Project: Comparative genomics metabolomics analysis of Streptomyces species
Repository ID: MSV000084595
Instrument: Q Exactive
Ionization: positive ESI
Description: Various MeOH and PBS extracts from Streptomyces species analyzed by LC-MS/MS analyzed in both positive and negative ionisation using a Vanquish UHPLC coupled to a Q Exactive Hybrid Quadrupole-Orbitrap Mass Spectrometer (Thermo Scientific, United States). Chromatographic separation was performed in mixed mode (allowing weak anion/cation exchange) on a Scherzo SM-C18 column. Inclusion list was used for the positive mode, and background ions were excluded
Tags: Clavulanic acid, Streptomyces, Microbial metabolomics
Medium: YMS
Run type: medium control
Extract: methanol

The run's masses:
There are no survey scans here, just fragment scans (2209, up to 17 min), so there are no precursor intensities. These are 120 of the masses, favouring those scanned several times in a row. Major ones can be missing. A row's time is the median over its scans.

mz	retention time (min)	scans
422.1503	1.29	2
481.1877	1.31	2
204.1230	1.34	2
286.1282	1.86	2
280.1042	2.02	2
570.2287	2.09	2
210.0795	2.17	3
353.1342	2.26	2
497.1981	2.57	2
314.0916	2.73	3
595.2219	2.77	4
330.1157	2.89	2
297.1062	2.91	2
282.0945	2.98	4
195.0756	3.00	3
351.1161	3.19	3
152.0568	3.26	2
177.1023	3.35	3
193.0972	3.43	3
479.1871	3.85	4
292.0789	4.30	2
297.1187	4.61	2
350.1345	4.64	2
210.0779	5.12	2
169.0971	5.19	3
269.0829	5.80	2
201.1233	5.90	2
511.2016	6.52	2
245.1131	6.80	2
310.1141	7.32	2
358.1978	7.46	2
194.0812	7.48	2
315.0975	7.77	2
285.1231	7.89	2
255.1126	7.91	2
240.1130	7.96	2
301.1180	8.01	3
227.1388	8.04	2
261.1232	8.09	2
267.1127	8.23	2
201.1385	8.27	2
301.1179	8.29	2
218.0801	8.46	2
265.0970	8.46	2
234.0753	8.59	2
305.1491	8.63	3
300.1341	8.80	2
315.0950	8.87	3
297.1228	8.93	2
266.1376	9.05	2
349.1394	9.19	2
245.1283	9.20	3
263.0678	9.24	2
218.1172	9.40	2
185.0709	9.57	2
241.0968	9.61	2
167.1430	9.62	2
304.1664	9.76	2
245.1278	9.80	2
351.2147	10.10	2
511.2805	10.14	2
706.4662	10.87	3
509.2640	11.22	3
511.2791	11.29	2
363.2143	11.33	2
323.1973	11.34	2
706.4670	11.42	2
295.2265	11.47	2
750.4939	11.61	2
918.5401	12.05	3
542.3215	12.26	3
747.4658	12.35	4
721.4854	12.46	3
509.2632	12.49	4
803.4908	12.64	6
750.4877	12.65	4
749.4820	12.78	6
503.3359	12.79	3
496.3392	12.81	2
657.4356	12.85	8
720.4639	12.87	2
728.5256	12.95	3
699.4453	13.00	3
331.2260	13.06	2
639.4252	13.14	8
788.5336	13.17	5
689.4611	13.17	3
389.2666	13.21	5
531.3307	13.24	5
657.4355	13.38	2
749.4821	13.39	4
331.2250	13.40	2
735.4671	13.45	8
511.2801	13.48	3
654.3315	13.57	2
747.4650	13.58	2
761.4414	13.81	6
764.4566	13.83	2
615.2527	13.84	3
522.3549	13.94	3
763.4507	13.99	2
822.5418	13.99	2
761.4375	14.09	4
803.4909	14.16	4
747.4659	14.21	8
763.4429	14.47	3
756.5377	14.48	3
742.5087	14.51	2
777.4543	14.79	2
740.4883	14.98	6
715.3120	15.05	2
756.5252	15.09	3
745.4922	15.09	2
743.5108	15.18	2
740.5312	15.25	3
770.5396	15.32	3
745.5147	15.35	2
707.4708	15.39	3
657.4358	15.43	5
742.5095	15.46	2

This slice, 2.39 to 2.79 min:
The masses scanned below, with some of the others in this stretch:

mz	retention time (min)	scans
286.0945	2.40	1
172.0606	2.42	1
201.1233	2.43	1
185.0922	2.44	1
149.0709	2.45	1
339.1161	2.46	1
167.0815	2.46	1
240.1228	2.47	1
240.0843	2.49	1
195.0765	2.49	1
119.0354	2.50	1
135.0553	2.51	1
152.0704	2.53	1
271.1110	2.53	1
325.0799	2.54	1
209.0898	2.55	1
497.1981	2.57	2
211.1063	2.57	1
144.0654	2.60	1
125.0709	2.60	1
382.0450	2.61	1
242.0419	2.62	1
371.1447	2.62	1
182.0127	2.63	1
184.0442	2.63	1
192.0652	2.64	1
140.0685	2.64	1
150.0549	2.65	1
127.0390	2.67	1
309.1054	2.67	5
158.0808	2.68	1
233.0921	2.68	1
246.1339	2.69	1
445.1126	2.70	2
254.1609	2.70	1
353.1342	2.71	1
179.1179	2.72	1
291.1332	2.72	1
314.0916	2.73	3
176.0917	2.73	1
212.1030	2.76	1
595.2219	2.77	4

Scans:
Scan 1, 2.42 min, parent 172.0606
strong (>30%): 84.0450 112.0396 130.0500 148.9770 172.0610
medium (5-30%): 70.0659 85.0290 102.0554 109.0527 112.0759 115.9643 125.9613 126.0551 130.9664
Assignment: The ion is C7H10NO4+. Estimated probability 1.00.
Annotated peaks:
  172.0610 = precursor
  130.0500 = C5H8NO3+ loss of C2H2O
  126.0551 = C6H8NO2+ loss of CH2O2
  112.0396 = C5H6NO2+ loss of C2H4O2
  109.0527 = C6H7NO+•
  102.0554 = C4H8NO2+ loss of C3H2O2
  85.0290 = C4H5O2+ loss of C3H5NO2
  84.0450 = C4H6NO+ loss of C3H4O3
  70.0659 = C4H8N+

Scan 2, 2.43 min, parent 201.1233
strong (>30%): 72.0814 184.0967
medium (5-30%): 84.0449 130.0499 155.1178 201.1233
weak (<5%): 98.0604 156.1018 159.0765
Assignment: Ion C9H17N2O3+, likely [M+H]+ of C9H16N2O3; structure open. Estimated probability 0.75. Likely class: Carboxylic acids and derivatives.
Annotated peaks:
  201.1233 = precursor
  184.0967 = C9H14NO3+ loss of NH3
  155.1178 = C8H15N2O+ loss of CH2O2
  130.0499 = C5H8NO3+ loss of C4H9N
  84.0449 = C4H6NO+
  72.0814 = C4H10N+
Chance of each structure for C9H16N2O3 [M+H]+:
  2-amino-5-oxo-5-pyrrolidin-1-ylpentanoic acid, NC(CCC(=O)N1CCCC1)C(=O)O (in silico): 0.19
  not listed: 0.81

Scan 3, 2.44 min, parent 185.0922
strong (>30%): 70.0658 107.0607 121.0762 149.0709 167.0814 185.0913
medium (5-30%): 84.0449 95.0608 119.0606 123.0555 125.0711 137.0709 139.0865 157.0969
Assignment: Ion C8H13N2O3+, likely [M+H]+ of C8H12N2O3; structure open. Estimated probability 0.91.
Annotated peaks:
  185.0913 = precursor
  167.0814 = C8H11N2O2+ loss of H2O
  157.0969 = C7H13N2O2+ loss of CO
  149.0709 = C8H9N2O+ loss of 2 H2O
  139.0865 = C7H11N2O+ loss of CH2O2
  137.0709 = C7H9N2O+ loss of CH4O2
  125.0711 = C6H9N2O+ loss of C2H4O2
  123.0555 = C6H7N2O+ loss of C2H6O2
  121.0762 = C7H9N2+ loss of CH2O2 + H2O
  119.0606 = C7H7N2+
  107.0607 = C6H7N2+ loss of C2H6O3
  95.0608 = C5H7N2+ loss of C3H6O3
  84.0449 = C4H6NO+
  70.0658 = C4H8N+
Chance of each structure for C8H12N2O3 [M+H]+:
  4-pyrazin-2-ylbutane-1,2,3-triol, OCC(O)C(O)Cc1cnccn1: 0.18
  3-[3-(hydroxymethyl)pyrazin-2-yl]propane-1,2-diol, OCc1nccnc1CC(O)CO: 0.18
  not listed: 0.64

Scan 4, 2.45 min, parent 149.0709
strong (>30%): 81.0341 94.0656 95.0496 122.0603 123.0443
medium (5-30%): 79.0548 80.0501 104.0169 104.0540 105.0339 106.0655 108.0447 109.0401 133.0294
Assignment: The ion is C8H9N2O+. Estimated probability 0.99.
Annotated peaks:
  122.0603 = C7H8NO+ loss of HCN
  109.0401 = C5H5N2O+ loss of C3H4
  108.0447 = C6H6NO+ loss of C2H3N
  106.0655 = C7H8N+ loss of HNCO
  105.0339 = C7H5O+ loss of CH4N2
  95.0496 = C6H7O+ loss of C2H2N2
  94.0656 = C6H8N+ loss of C2HNO
  81.0341 = C5H5O+ loss of C3H4N2
  80.0501 = C5H6N+ loss of C3H3NO
  79.0548 = C6H7+ loss of C2H2N2O

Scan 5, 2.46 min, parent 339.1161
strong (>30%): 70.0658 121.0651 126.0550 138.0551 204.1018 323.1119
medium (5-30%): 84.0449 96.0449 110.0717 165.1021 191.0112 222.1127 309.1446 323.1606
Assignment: Low-mass fragments fit 165.1021 C9H13N2O+, 138.0551 C7H8NO2+, 126.0550 C6H8NO2+, 121.0651 C8H9O+, 110.0717 C5H8N3+, 96.0449 C5H6NO+, 84.0449 C4H6NO+. Often a marker: 110.0717 (histidine immonium), 84.0449 (glutamate or glutamine fragment); isomers are possible. No formula scored well. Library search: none.

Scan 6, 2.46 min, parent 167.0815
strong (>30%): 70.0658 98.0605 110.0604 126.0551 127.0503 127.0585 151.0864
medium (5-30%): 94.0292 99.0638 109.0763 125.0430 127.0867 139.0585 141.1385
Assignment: Ion formula probably C8H11N2O2+. Estimated probability 0.86.
Annotated peaks:
  127.0503 = C5H7N2O2+ loss of C3H4
  126.0551 = C6H8NO2+ loss of C2H3N
  110.0604 = C6H8NO+ loss of C2H3NO
  109.0763 = C6H9N2+ loss of C2H2O2
  98.0605 = C5H8NO+ loss of C3H3NO
  94.0292 = C5H4NO+ loss of C3H7NO
  70.0658 = C4H8N+ loss of C4H3NO2

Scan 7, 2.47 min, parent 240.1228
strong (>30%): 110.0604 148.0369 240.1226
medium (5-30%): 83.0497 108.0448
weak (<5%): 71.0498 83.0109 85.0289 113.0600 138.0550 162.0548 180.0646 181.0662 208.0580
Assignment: Ion C12H18NO4+, likely [M+H]+ of C12H17NO4; structure open. Estimated probability 0.80.
Annotated peaks:
  240.1226 = precursor
  113.0600 = C6H9O2+
  110.0604 = C6H8NO+
  108.0448 = C6H6NO+
  85.0289 = C4H5O2+
  83.0497 = C5H7O+

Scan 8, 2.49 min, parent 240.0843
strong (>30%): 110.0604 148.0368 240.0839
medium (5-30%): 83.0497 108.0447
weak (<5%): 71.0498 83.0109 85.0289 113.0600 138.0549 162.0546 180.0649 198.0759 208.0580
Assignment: Ion formula probably C9H15NNaO5+. Another ion of the same compound would help confirm this. Estimated probability 0.61.
Annotated peaks:
  240.0839 = precursor
  148.0368 = C6H7NNaO2+ loss of C3H8O3
  113.0600 = C6H9O2+
  110.0604 = C6H8NO+
  108.0447 = C6H6NO+
  83.0497 = C5H7O+
  83.0109 = C2H4NaO2+

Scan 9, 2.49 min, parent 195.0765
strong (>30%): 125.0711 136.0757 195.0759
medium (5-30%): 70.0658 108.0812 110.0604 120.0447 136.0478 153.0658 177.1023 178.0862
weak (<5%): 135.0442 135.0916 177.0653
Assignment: Ion C9H11N2O3+, likely [M+H]+ of C9H10N2O3; structure open. Estimated probability 0.85.
Annotated peaks:
  195.0759 = precursor
  153.0658 = C7H9N2O2+ loss of C2H2O
  136.0757 = C8H10NO+ loss of CHNO2
  125.0711 = C6H9N2O+ loss of C3H2O2
  120.0447 = C7H6NO+ loss of C2H5NO2
  110.0604 = C6H8NO+ loss of C3H3NO2
  108.0812 = C7H10N+ loss of C2HNO3
  70.0658 = C4H8N+
Chance of each structure for C9H10N2O3 [M+H]+:
  4-Aminohippuric acid, Nc1ccc(C(=O)NCC(=O)O)cc1: 0.27
  not listed: 0.73

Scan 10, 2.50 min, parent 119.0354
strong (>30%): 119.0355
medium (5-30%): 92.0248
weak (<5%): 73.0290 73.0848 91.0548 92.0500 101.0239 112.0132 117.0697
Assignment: Ion formula probably C5H3N4+. Possibly formed in the source. Estimated probability 0.89.
Annotated peaks:
  119.0355 = precursor
  92.0248 = C4H2N3+ loss of HCN

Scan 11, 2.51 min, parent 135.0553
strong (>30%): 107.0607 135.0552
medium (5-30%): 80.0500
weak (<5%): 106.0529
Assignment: Ion C7H7N2O+, likely [M+H]+ of C7H6N2O; structure open. Estimated probability 0.78.
Annotated peaks:
  135.0552 = precursor
  107.0607 = C6H7N2+ loss of CO
  80.0500 = C5H6N+ loss of C2HNO

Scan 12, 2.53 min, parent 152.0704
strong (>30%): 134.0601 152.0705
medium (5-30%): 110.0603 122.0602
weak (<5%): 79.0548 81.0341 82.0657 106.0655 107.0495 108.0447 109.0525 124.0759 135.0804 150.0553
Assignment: The ion is C8H10NO2+. Estimated probability 1.00.
Annotated peaks:
  152.0705 = precursor
  134.0601 = C8H8NO+ loss of H2O
  124.0759 = C7H10NO+ loss of CO
  122.0602 = C7H8NO+ loss of CH2O
  110.0603 = C6H8NO+ loss of C2H2O
  108.0447 = C6H6NO+ loss of C2H4O
  107.0495 = C7H7O+ loss of CH3NO
  106.0655 = C7H8N+ loss of CH2O2
  82.0657 = C5H8N+ loss of C3H2O2
  81.0341 = C5H5O+ loss of C3H5NO
  79.0548 = C6H7+ loss of C2H3NO2

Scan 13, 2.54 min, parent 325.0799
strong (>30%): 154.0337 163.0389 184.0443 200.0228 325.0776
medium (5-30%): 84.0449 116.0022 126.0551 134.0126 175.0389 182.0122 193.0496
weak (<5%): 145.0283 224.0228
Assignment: Low-mass fragments fit 126.0551 C6H8NO2+, 84.0449 C4H6NO+. Often a marker: 84.0449 (glutamate or glutamine fragment); isomers are possible. No formula scored well. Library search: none.

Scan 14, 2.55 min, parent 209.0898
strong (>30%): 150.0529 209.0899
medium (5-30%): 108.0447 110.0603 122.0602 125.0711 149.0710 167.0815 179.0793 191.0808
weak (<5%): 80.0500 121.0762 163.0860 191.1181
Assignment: Ion C8H14N2NaO3+, likely [M+Na]+ of C8H14N2O3; structure open. Estimated probability 0.80.
Annotated peaks:
  209.0899 = precursor
  179.0793 = C7H12N2NaO2+ loss of CH2O
  167.0815 = C8H11N2O2+
  150.0529 = C6H9NNaO2+ loss of C2H5NO
  149.0710 = C8H9N2O+
  125.0711 = C6H9N2O+ loss of C2H5NaO2
  122.0602 = C7H8NO+
  110.0603 = C6H8NO+ loss of C2H6NNaO2
  108.0447 = C6H6NO+
  80.0500 = C5H6N+
Chance of each structure for C8H14N2O3 [M+Na]+:
  1-(3-amino-3-oxopropyl)pyrrolidine-2-carboxylic acid, NC(=O)CCN1CCCC1C(=O)O: 0.45
  4-[(4-amino-4-oxobutan-2-yl)amino]but-2-enoic acid, CC(CC(N)=O)NCC=CC(=O)O: 0.05
  not listed: 0.50

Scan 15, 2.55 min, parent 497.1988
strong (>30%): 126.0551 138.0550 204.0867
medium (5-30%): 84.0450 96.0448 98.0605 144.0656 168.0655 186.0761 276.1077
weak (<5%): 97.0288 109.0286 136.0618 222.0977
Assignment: Putatively (NAG)(NAM)-None (C19H32N2O13, [M+H]+): C1(OC(C)C(=O)O)C(NC(C)=O)C(O)OC(CO)C1OC1OC(CO)C(O)C(O)C1NC(C)=O. Compound class: Organic oxygen compounds > Organooxygen compounds.
Annotated peaks:
  276.1077 = C11H18NO7+ (*C1C(CO)OC(O)C(NC(C)=O)C1OC(C)C(=O)O)
  204.0867 = C8H14NO5+ HexNAc oxonium
  186.0761 = C8H12NO4+
  168.0655 = C8H10NO3+
  144.0656 = C6H10NO3+
  138.0550 = C7H8NO2+
  126.0551 = C6H8NO2+
  98.0605 = C5H8NO+
  84.0450 = C4H6NO+

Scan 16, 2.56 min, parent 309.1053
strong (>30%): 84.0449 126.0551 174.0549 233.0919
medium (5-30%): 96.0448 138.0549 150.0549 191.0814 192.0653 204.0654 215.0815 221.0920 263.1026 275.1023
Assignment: Reads as calcium adduct ion (CaC6H22N4O6Na+). Estimated probability 0.57.

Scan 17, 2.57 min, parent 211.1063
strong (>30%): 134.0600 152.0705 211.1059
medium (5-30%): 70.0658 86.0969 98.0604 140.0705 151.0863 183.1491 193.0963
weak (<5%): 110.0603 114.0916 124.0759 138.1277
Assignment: Low-mass fragments fit 152.0705 C8H10NO2+, 151.0863 C8H11N2O+, 140.0705 C7H10NO2+, 98.0604 C5H8NO+, 86.0969 C5H12N+. Often a marker: 86.0969 (leucine or isoleucine immonium); isomers are possible. No formula scored well. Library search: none.

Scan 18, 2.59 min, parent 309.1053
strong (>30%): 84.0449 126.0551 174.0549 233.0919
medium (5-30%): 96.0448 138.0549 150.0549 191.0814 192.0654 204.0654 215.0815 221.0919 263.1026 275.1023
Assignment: Reads as calcium adduct ion (CaC6H22N4O6Na+). Estimated probability 0.57.

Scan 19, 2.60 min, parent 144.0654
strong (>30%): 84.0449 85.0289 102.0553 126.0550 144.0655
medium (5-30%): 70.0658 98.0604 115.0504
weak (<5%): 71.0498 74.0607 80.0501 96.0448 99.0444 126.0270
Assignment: The ion is C6H10NO3+. Estimated probability 0.99.
Annotated peaks:
  144.0655 = precursor
  126.0550 = C6H8NO2+ loss of H2O
  102.0553 = C4H8NO2+ loss of C2H2O
  98.0604 = C5H8NO+ loss of CH2O2
  96.0448 = C5H6NO+ loss of CH4O2
  85.0289 = C4H5O2+ loss of C2H5NO
  84.0449 = C4H6NO+ loss of C2H4O2
  80.0501 = C5H6N+ loss of CH2O2 + H2O
  70.0658 = C4H8N+ loss of C2H2O3

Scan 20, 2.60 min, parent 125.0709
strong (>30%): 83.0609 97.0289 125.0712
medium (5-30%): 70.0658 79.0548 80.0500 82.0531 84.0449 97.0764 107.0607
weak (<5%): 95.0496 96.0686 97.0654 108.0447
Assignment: Neutral losses: CO to 97.0764, C2H2O to 83.0609. Low-mass fragments fit 107.0607 C6H7N2+, 97.0764 C5H9N2+, 84.0449 C4H6NO+, 83.0609 C4H7N2+, 80.0500 C5H6N+. Often a marker: 84.0449 (glutamate or glutamine fragment); isomers are possible. No formula scored well. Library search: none.

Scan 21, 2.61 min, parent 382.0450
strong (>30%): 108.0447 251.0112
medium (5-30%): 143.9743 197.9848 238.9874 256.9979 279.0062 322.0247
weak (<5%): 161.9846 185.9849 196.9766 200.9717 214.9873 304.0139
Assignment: Neutral losses: C2H4O2 to 322.0247. Low-mass fragments fit 108.0447 C6H6NO+. No formula scored well. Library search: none.

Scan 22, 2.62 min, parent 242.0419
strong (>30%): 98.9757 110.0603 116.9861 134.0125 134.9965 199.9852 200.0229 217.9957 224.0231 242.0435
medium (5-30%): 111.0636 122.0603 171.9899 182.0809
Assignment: Low-mass fragments fit 122.0603 C7H8NO+. No formula scored well. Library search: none.

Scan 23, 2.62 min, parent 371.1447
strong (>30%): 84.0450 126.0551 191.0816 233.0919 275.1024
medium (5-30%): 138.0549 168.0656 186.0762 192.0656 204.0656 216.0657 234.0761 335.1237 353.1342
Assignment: Ion formula probably C16H23N2O8+. Estimated probability 0.87.
Annotated peaks:
  353.1342 = C16H21N2O7+ loss of H2O
  335.1237 = C16H19N2O6+ loss of 2 H2O
  275.1024 = C14H15N2O4+
  234.0761 = C12H12NO4+
  233.0919 = C12H13N2O3+
  204.0656 = C11H10NO3+
  192.0656 = C10H10NO3+
  191.0816 = C10H11N2O2+
  186.0762 = C8H12NO4+
  168.0656 = C8H10NO3+
  138.0549 = C7H8NO2+
  126.0551 = C6H8NO2+
  84.0450 = C4H6NO+

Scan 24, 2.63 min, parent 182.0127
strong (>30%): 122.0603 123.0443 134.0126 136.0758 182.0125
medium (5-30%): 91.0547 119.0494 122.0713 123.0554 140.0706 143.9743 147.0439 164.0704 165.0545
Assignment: No formula scored well. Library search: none.

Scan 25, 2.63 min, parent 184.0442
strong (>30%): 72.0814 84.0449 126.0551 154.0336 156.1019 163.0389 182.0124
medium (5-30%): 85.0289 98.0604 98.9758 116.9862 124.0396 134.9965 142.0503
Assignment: Neutral losses: CH2O to 154.0336. Low-mass fragments fit 126.0551 C6H8NO2+, 124.0396 C6H6NO2+, 98.0604 C5H8NO+, 85.0289 C4H5O2+, 84.0449 C4H6NO+. Often a marker: 84.0449 (glutamate or glutamine fragment); isomers are possible. No formula scored well. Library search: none.

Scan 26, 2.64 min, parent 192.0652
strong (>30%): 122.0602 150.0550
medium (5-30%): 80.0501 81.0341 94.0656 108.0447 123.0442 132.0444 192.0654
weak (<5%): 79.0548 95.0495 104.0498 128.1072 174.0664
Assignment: The ion is C10H10NO3+. Estimated probability 0.99.
Annotated peaks:
  192.0654 = precursor
  150.0550 = C8H8NO2+ loss of C2H2O
  132.0444 = C8H6NO+ loss of C2H4O2
  123.0442 = C7H7O2+ loss of C3H3NO
  122.0602 = C7H8NO+ loss of C3H2O2
  108.0447 = C6H6NO+ loss of C4H4O2
  95.0495 = C6H7O+ loss of C4H3NO2
  94.0656 = C6H8N+ loss of C4H2O3
  81.0341 = C5H5O+
  80.0501 = C5H6N+

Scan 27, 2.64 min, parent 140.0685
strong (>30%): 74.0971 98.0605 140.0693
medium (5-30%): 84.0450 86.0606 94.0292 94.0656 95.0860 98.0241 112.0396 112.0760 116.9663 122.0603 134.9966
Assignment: Low-mass fragments fit 98.0605 C5H8NO+, 94.0292 C5H4NO+, 86.0606 C4H8NO+, 84.0450 C4H6NO+. Often a marker: 84.0450 (glutamate or glutamine fragment); isomers are possible. No formula scored well. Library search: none.

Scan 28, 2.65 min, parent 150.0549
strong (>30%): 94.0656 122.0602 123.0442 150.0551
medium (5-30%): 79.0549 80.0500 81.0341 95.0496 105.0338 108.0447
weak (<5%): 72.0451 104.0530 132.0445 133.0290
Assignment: The ion is C8H8NO2+. Estimated probability 1.00.
Annotated peaks:
  150.0551 = precursor
  133.0290 = C8H5O2+ loss of NH3
  132.0445 = C8H6NO+ loss of H2O
  123.0442 = C7H7O2+ loss of HCN
  122.0602 = C7H8NO+ loss of CO
  108.0447 = C6H6NO+ loss of C2H2O
  105.0338 = C7H5O+ loss of CH3NO
  95.0496 = C6H7O+ loss of C2HNO
  94.0656 = C6H8N+ loss of C2O2
  81.0341 = C5H5O+ loss of C3H3NO
  80.0500 = C5H6N+ loss of C3H2O2
  79.0549 = C6H7+ loss of C2HNO2

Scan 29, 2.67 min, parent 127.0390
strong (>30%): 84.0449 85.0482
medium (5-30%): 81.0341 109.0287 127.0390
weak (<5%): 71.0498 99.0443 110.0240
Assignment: The ion is C6H7O3+. Much of the strong signal is not assigned to this ion.

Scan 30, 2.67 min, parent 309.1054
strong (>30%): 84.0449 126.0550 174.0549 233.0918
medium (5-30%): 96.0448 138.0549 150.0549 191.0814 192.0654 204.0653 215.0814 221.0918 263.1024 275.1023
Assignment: Reads as calcium adduct ion (CaC6H22N4O6Na+). Estimated probability 0.57.

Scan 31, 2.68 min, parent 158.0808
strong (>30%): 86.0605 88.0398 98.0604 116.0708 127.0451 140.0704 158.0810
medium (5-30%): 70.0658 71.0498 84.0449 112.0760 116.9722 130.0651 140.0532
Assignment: The ion is C7H12NO3+. Estimated probability 0.99.
Annotated peaks:
  158.0810 = precursor
  140.0704 = C7H10NO2+ loss of H2O
  116.0708 = C5H10NO2+ loss of C2H2O
  112.0760 = C6H10NO+ loss of CH2O2
  98.0604 = C5H8NO+ loss of C2H4O2
  88.0398 = C3H6NO2+ loss of C4H6O
  86.0605 = C4H8NO+ loss of C3H4O2
  84.0449 = C4H6NO+ loss of C3H6O2
  71.0498 = C4H7O+ loss of C3H5NO2
  70.0658 = C4H8N+ loss of C3H4O3

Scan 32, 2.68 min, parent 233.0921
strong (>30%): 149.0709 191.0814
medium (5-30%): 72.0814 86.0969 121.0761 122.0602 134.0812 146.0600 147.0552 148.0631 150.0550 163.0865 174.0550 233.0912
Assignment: The ion is C12H13N2O3+. Estimated probability 0.97.
Annotated peaks:
  233.0912 = precursor
  191.0814 = C10H11N2O2+ loss of C2H2O
  174.0550 = C10H8NO2+ loss of C2H5NO
  163.0865 = C9H11N2O+ loss of C3H2O2
  150.0550 = C8H8NO2+ loss of C4H5NO
  149.0709 = C8H9N2O+ loss of C4H4O2
  148.0631 = C8H8N2O+•
  147.0552 = C8H7N2O+ loss of C4H6O2
  146.0600 = C9H8NO+ loss of C3H5NO2
  122.0602 = C7H8NO+
  121.0761 = C7H9N2+

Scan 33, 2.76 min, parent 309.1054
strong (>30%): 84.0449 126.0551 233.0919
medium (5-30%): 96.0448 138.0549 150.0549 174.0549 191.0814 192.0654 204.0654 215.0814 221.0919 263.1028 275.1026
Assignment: Reads as calcium adduct ion (CaC6H22N4O6Na+). Estimated probability 0.57.

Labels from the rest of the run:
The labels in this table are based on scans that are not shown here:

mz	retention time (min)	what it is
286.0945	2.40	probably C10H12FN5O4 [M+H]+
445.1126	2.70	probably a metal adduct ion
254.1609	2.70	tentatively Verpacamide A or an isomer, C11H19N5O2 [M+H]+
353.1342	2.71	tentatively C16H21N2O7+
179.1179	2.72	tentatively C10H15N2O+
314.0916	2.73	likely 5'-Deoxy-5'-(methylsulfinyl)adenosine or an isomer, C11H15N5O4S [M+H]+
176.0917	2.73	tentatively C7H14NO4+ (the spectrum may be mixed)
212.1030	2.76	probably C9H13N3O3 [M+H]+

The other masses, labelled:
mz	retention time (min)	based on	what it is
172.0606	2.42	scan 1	C7H10NO4+
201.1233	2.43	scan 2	probably C9H16N2O3 [M+H]+
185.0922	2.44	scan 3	probably C8H12N2O3 [M+H]+
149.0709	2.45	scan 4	C8H9N2O+
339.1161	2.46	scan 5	unassigned
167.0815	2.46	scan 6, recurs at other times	tentatively C8H11N2O2+ (perhaps background, or a peak's tail)
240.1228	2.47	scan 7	probably C12H17NO4 [M+H]+
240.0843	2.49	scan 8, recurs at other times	tentatively C9H15NNaO5+ (perhaps background, or a peak's tail)
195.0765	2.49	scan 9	probably C9H10N2O3 [M+H]+
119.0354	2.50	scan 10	tentatively C5H3N4+
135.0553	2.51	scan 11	probably C7H6N2O [M+H]+
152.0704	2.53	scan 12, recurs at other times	C8H10NO2+ (perhaps background, or a peak's tail)
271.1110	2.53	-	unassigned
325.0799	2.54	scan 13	unassigned
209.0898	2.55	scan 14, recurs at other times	probably C8H14N2O3 [M+Na]+ (perhaps background, or a peak's tail)
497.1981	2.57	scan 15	putatively (NAG)(NAM)-None, C19H32N2O13 [M+H]+
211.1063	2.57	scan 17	unassigned
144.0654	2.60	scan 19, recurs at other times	C6H10NO3+ (perhaps background, or a peak's tail)
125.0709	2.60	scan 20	unassigned
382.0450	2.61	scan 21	unassigned
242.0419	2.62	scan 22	unassigned
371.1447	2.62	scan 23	tentatively C16H23N2O8+
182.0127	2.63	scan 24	unassigned
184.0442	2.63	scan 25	unassigned
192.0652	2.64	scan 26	C10H10NO3+
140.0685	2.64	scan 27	unassigned
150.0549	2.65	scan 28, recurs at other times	C8H8NO2+ (perhaps background, or a peak's tail)
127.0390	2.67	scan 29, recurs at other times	probably C6H7O3+ (the spectrum may be mixed) (perhaps background, or a peak's tail)
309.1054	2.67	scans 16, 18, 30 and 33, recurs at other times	probably a calcium adduct ion (perhaps background, or a peak's tail)
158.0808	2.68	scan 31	C7H12NO3+
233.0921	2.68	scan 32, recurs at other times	C12H13N2O3+ (perhaps background, or a peak's tail)
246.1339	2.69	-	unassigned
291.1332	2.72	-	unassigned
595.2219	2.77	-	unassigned